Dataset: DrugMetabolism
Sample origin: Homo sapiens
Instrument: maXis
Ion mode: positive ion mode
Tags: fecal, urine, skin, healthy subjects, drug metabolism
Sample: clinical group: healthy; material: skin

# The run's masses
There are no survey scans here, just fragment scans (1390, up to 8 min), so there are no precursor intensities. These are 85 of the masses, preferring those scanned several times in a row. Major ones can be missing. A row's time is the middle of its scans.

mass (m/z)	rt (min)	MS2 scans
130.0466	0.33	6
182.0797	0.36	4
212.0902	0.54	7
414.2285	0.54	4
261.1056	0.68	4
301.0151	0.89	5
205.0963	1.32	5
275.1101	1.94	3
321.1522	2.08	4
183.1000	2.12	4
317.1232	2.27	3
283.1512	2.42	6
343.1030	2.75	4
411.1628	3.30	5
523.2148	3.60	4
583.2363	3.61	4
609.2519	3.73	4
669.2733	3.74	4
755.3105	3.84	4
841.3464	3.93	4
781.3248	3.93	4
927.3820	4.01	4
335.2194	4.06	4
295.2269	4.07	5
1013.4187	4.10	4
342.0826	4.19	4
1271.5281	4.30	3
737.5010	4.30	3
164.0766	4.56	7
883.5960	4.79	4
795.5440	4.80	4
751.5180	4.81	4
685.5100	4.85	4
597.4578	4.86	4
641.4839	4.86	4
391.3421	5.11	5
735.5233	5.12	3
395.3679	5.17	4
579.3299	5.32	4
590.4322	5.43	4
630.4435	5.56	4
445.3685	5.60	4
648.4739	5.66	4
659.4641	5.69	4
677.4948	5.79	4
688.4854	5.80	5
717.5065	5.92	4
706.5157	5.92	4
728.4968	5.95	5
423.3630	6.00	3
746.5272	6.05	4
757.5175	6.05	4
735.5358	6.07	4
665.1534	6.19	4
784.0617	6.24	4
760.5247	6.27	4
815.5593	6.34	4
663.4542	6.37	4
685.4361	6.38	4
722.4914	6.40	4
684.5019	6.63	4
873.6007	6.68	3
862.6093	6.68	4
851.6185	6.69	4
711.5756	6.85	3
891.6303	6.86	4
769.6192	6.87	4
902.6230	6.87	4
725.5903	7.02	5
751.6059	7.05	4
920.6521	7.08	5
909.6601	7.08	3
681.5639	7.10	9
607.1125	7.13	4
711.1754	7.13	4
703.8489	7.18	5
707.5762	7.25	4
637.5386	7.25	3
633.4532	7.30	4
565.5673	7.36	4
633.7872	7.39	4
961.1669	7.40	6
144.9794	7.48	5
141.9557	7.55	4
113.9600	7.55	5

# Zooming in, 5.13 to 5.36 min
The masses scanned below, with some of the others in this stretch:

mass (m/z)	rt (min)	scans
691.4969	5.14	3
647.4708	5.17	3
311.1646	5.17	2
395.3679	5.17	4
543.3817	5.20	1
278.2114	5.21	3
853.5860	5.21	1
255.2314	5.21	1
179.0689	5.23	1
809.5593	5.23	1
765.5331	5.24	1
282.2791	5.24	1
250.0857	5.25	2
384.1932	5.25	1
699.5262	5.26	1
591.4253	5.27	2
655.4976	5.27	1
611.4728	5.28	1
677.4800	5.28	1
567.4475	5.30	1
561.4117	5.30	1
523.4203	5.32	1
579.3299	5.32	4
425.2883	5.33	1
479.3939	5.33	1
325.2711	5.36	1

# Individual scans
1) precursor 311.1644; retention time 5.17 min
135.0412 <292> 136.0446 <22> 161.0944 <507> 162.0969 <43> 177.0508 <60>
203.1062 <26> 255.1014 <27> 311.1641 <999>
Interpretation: [M+H]+ of Avobenzone (C20H22O3); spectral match. C(C(=O)c1ccc(OC)cc1)C(=O)c1ccc(C(C)(C)C)cc1.
Assigned peaks:
  311.1641 precursor
  255.1014 C16H15O3+
  203.1062 C13H15O2+
  161.0944 C11H13O+

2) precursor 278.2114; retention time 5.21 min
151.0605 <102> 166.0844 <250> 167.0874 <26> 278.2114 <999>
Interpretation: [M+H]+ of C17H27NO2: 2-Ethylhexyl 4-(dimethylamino)benzoate, CCCCC(CC)COC(=O)c1ccc(N(C)C)cc1.
Assigned peaks:
  278.2114 precursor
  166.0844 C9H12NO2+
Candidates for C17H27NO2 [M+H]+, with the chance of each:
  2-Ethylhexyl 4-(dimethylamino)benzoate, CCCCC(CC)COC(=O)c1ccc(N(C)C)cc1: 96%
  other: 4%

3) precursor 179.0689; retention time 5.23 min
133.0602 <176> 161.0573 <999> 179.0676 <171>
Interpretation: [M+H]+ of C10H10O3; a weak lead is 4-Methoxycinnamic acid, COc1ccc(C=CC(=O)O)cc1 or something close to it. A better scan would help confirm this.
Assigned peaks:
  179.0676 precursor
  161.0573 C10H9O2+
Candidates for C10H10O3 [M+H]+, with the chance of each:
  4-Methoxycinnamic acid, COc1ccc(C=CC(=O)O)cc1: 29%
  other: 71%

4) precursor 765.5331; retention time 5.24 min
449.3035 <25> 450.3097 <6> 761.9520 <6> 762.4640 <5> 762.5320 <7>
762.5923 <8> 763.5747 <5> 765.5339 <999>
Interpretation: Tentative composition C42H79NaO8P+. This ion alone may not settle the call.

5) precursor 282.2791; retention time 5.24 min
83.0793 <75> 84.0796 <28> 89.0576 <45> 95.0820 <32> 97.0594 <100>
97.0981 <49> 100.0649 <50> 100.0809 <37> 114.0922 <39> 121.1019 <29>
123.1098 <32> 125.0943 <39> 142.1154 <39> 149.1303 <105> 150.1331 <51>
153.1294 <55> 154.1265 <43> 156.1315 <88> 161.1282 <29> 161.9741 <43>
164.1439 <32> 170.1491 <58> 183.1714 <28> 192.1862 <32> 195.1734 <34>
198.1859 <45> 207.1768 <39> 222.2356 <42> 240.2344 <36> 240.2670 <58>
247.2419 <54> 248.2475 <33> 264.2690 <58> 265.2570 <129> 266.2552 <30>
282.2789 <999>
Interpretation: Tentative composition C18H36NO+.

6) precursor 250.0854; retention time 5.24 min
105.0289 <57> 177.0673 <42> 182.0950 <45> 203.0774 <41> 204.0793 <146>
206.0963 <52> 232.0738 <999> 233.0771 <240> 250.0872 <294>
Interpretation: Tentatively 2-Cyano-3,3-diphenylacrylic acid, N#CC(C(=O)O)=C(c1ccccc1)c1ccccc1 (C16H11NO2, [M+H]+).
Assigned peaks:
  250.0872 precursor
  232.0738 C16H10NO+
  206.0963 C15H12N+
  204.0793 C15H10N+
  177.0673 C14H9+
Candidates for C16H11NO2 [M+H]+, with the chance of each:
  2-Cyano-3,3-diphenylacrylic acid, N#CC(C(=O)O)=C(c1ccccc1)c1ccccc1: 65%
  other: 35%

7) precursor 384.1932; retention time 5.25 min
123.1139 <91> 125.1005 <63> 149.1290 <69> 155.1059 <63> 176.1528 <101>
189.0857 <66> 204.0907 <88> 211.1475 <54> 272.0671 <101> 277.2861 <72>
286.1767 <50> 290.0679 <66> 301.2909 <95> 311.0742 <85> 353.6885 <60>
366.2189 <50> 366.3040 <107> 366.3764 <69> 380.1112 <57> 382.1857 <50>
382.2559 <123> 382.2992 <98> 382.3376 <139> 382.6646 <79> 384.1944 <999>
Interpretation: Tentative composition C24H27NNaO2+. A better scan would help confirm this.

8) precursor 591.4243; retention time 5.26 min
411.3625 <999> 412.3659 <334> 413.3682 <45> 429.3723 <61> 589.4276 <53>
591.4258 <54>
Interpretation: C35H59O7+; most likely C35H58O7 as [M+H]+. No structure assigned.
Assigned peaks:
  591.4258 precursor
  429.3723 C29H49O2+
  411.3625 C29H47O+
Candidates for C35H58O7 [M+H]+, with the chance of each:
  CCC(CCC(C)C1CCC2C3C(=O)C=C4CC(OC5OC(CO)C(O)C(O)C5O)CCC4(C)C3CCC12C)C(C)C: 47%
  other: 53%

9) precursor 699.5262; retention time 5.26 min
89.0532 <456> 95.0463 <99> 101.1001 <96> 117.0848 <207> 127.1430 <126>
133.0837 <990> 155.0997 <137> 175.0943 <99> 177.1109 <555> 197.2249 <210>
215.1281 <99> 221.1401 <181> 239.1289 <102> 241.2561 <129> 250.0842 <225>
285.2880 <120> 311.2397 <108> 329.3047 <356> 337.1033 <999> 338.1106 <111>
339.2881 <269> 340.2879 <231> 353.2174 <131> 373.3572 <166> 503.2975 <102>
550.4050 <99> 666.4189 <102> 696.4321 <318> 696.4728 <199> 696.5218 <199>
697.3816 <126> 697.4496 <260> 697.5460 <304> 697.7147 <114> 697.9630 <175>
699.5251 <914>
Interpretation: Tentative composition C36H75O12+.

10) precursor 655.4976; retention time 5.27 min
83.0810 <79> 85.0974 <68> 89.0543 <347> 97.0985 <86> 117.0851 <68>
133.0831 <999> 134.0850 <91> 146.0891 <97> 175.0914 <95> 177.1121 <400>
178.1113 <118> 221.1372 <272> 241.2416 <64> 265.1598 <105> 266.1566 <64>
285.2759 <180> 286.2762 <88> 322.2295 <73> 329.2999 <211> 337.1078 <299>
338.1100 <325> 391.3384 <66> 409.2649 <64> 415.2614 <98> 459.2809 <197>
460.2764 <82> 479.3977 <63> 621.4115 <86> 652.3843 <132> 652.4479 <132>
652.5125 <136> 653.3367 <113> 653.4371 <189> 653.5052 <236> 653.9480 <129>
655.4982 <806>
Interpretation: Tentative composition C34H71O11+. Some main peaks are unassigned, so the spectrum may be mixed.

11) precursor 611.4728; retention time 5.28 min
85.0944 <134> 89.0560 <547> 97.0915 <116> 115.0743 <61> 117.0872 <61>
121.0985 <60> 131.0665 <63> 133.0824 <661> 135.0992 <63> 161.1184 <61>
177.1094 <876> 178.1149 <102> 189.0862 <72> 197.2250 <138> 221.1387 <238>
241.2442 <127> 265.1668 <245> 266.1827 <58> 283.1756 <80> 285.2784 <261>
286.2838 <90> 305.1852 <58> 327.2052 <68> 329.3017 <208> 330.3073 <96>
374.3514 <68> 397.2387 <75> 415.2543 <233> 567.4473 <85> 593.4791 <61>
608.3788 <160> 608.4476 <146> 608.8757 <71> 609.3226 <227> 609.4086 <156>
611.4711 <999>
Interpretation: Tentative composition C32H67O10+. A better scan would help confirm this.

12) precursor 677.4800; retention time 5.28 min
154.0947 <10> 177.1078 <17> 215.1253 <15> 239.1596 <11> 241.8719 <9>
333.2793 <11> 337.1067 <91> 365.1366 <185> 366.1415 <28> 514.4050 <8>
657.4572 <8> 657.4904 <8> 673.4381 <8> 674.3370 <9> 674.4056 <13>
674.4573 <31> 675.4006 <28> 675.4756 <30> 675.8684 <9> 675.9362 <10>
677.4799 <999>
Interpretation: Tentative composition C34H70NaO11+. This ion alone may not settle the call.

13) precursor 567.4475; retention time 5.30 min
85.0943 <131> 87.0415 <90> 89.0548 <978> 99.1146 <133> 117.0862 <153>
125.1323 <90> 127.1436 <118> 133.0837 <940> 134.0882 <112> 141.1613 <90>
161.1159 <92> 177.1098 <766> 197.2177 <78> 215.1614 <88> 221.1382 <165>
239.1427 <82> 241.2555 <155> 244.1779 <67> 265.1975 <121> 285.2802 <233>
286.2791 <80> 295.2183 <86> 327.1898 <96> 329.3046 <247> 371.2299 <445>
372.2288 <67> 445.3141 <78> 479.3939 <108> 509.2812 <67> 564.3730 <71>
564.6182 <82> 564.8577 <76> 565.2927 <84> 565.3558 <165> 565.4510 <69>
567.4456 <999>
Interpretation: C30H63O9+; most likely C30H62O9 as [M+H]+. No structure assigned. A better scan would help confirm this.
Assigned peaks:
  567.4456 precursor
  479.3939 C26H55O7+
  329.3046 C20H41O3+
  285.2802 C18H37O2+
  265.1975 C13H29O5+
  239.1427 C17H19O+
  221.1382 C10H21O5+
  215.1614 C12H23O3+
  177.1098 C8H17O4+
  161.1159 C8H17O3+
  133.0837 C6H13O3+
  125.1323 C9H17+

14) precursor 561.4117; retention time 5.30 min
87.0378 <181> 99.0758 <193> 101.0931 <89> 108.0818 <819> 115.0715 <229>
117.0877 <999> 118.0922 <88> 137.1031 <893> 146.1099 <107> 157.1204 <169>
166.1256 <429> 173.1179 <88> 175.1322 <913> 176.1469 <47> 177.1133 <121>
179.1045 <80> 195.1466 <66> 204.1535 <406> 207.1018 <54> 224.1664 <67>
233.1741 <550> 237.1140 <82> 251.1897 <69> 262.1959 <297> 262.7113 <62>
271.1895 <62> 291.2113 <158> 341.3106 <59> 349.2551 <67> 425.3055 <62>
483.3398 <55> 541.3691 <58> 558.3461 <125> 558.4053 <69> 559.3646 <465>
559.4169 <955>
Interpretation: Tentative composition C34H57O6+. A better scan would help confirm this. Some main peaks are unassigned, so the spectrum may be mixed.

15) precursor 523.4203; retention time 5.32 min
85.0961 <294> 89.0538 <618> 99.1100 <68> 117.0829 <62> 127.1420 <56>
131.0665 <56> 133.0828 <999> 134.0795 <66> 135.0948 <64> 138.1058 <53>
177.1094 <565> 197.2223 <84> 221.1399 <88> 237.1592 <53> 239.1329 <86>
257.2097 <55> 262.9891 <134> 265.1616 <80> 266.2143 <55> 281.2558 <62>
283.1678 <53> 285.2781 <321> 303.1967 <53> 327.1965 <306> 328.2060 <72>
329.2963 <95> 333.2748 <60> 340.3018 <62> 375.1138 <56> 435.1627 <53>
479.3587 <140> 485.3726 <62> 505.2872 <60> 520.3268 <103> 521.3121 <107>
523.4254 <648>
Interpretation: Fragments with one fitting formula: 134.0795 C5H12NO3+.

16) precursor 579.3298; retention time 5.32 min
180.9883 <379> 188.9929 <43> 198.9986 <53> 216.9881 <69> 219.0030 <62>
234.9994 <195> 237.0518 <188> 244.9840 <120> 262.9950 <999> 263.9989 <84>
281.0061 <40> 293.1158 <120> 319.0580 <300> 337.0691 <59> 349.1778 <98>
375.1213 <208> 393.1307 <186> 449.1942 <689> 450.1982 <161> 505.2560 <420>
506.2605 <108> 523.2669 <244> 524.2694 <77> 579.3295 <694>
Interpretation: Tentative composition C28H52O10P+.
Assigned peaks:
  579.3295 precursor
  523.2669 C24H44O10P+
  505.2560 C24H42O9P+
  449.1942 C20H34O9P+
  393.1307 C16H26O9P+
  349.1778 C16H30O6P+
  337.0691 C12H18O9P+
  244.9840 C8H6O7P+
  219.0030 C7H8O6P+
  216.9881 C7H6O6P+
  198.9986 C4H8O7P+
  188.9929 C6H6O5P+
  180.9883 C4H6O6P+

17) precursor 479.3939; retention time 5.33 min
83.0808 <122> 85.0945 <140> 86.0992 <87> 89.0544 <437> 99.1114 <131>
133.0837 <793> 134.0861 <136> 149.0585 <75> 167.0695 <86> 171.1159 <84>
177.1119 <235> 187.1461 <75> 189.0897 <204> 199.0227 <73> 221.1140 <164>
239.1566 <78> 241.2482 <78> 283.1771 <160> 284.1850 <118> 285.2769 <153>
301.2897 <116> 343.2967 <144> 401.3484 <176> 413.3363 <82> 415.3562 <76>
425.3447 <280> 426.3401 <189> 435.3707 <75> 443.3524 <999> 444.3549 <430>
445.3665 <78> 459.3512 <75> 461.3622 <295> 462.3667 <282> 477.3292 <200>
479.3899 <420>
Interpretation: Tentative composition C26H55O7+. A better scan would help confirm this.

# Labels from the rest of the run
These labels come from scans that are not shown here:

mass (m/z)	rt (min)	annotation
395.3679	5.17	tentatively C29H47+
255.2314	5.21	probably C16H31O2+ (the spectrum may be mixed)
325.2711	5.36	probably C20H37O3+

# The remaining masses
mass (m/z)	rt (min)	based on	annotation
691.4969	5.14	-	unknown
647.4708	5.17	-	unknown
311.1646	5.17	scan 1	putatively Avobenzone, C20H22O3 [M+H]+
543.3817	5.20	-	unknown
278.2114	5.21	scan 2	2-Ethylhexyl 4-(dimethylamino)benzoate, C17H27NO2 [M+H]+
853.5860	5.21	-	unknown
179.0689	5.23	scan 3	tentatively 4-Methoxycinnamic acid or an isomer, C10H10O3 [M+H]+
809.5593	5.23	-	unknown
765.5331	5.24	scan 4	tentatively C42H79NaO8P+
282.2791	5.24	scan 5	tentatively C18H36NO+
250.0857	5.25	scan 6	tentatively 2-Cyano-3,3-diphenylacrylic acid, C16H11NO2 [M+H]+
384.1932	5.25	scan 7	tentatively C24H27NNaO2+
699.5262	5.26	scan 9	tentatively C36H75O12+, in a PEG-type series, so probably a contaminant
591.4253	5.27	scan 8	probably C35H58O7 [M+H]+
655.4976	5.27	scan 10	tentatively C34H71O11+ (the spectrum may be mixed), in a PEG-type series, so probably a contaminant
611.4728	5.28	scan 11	tentatively C32H67O10+, in a PEG-type series, so probably a contaminant
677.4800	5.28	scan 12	tentatively C34H70NaO11+
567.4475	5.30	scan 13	probably C30H62O9 [M+H]+, in a PEG-type series, so probably a contaminant
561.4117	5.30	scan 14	tentatively C34H57O6+ (the spectrum may be mixed)
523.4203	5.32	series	likely an ethoxylated polymer, one of a series with steps of C2H4O
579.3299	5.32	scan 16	tentatively C28H52O10P+
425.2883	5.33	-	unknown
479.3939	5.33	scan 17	tentatively C26H55O7+, in a PEG-type series, so probably a contaminant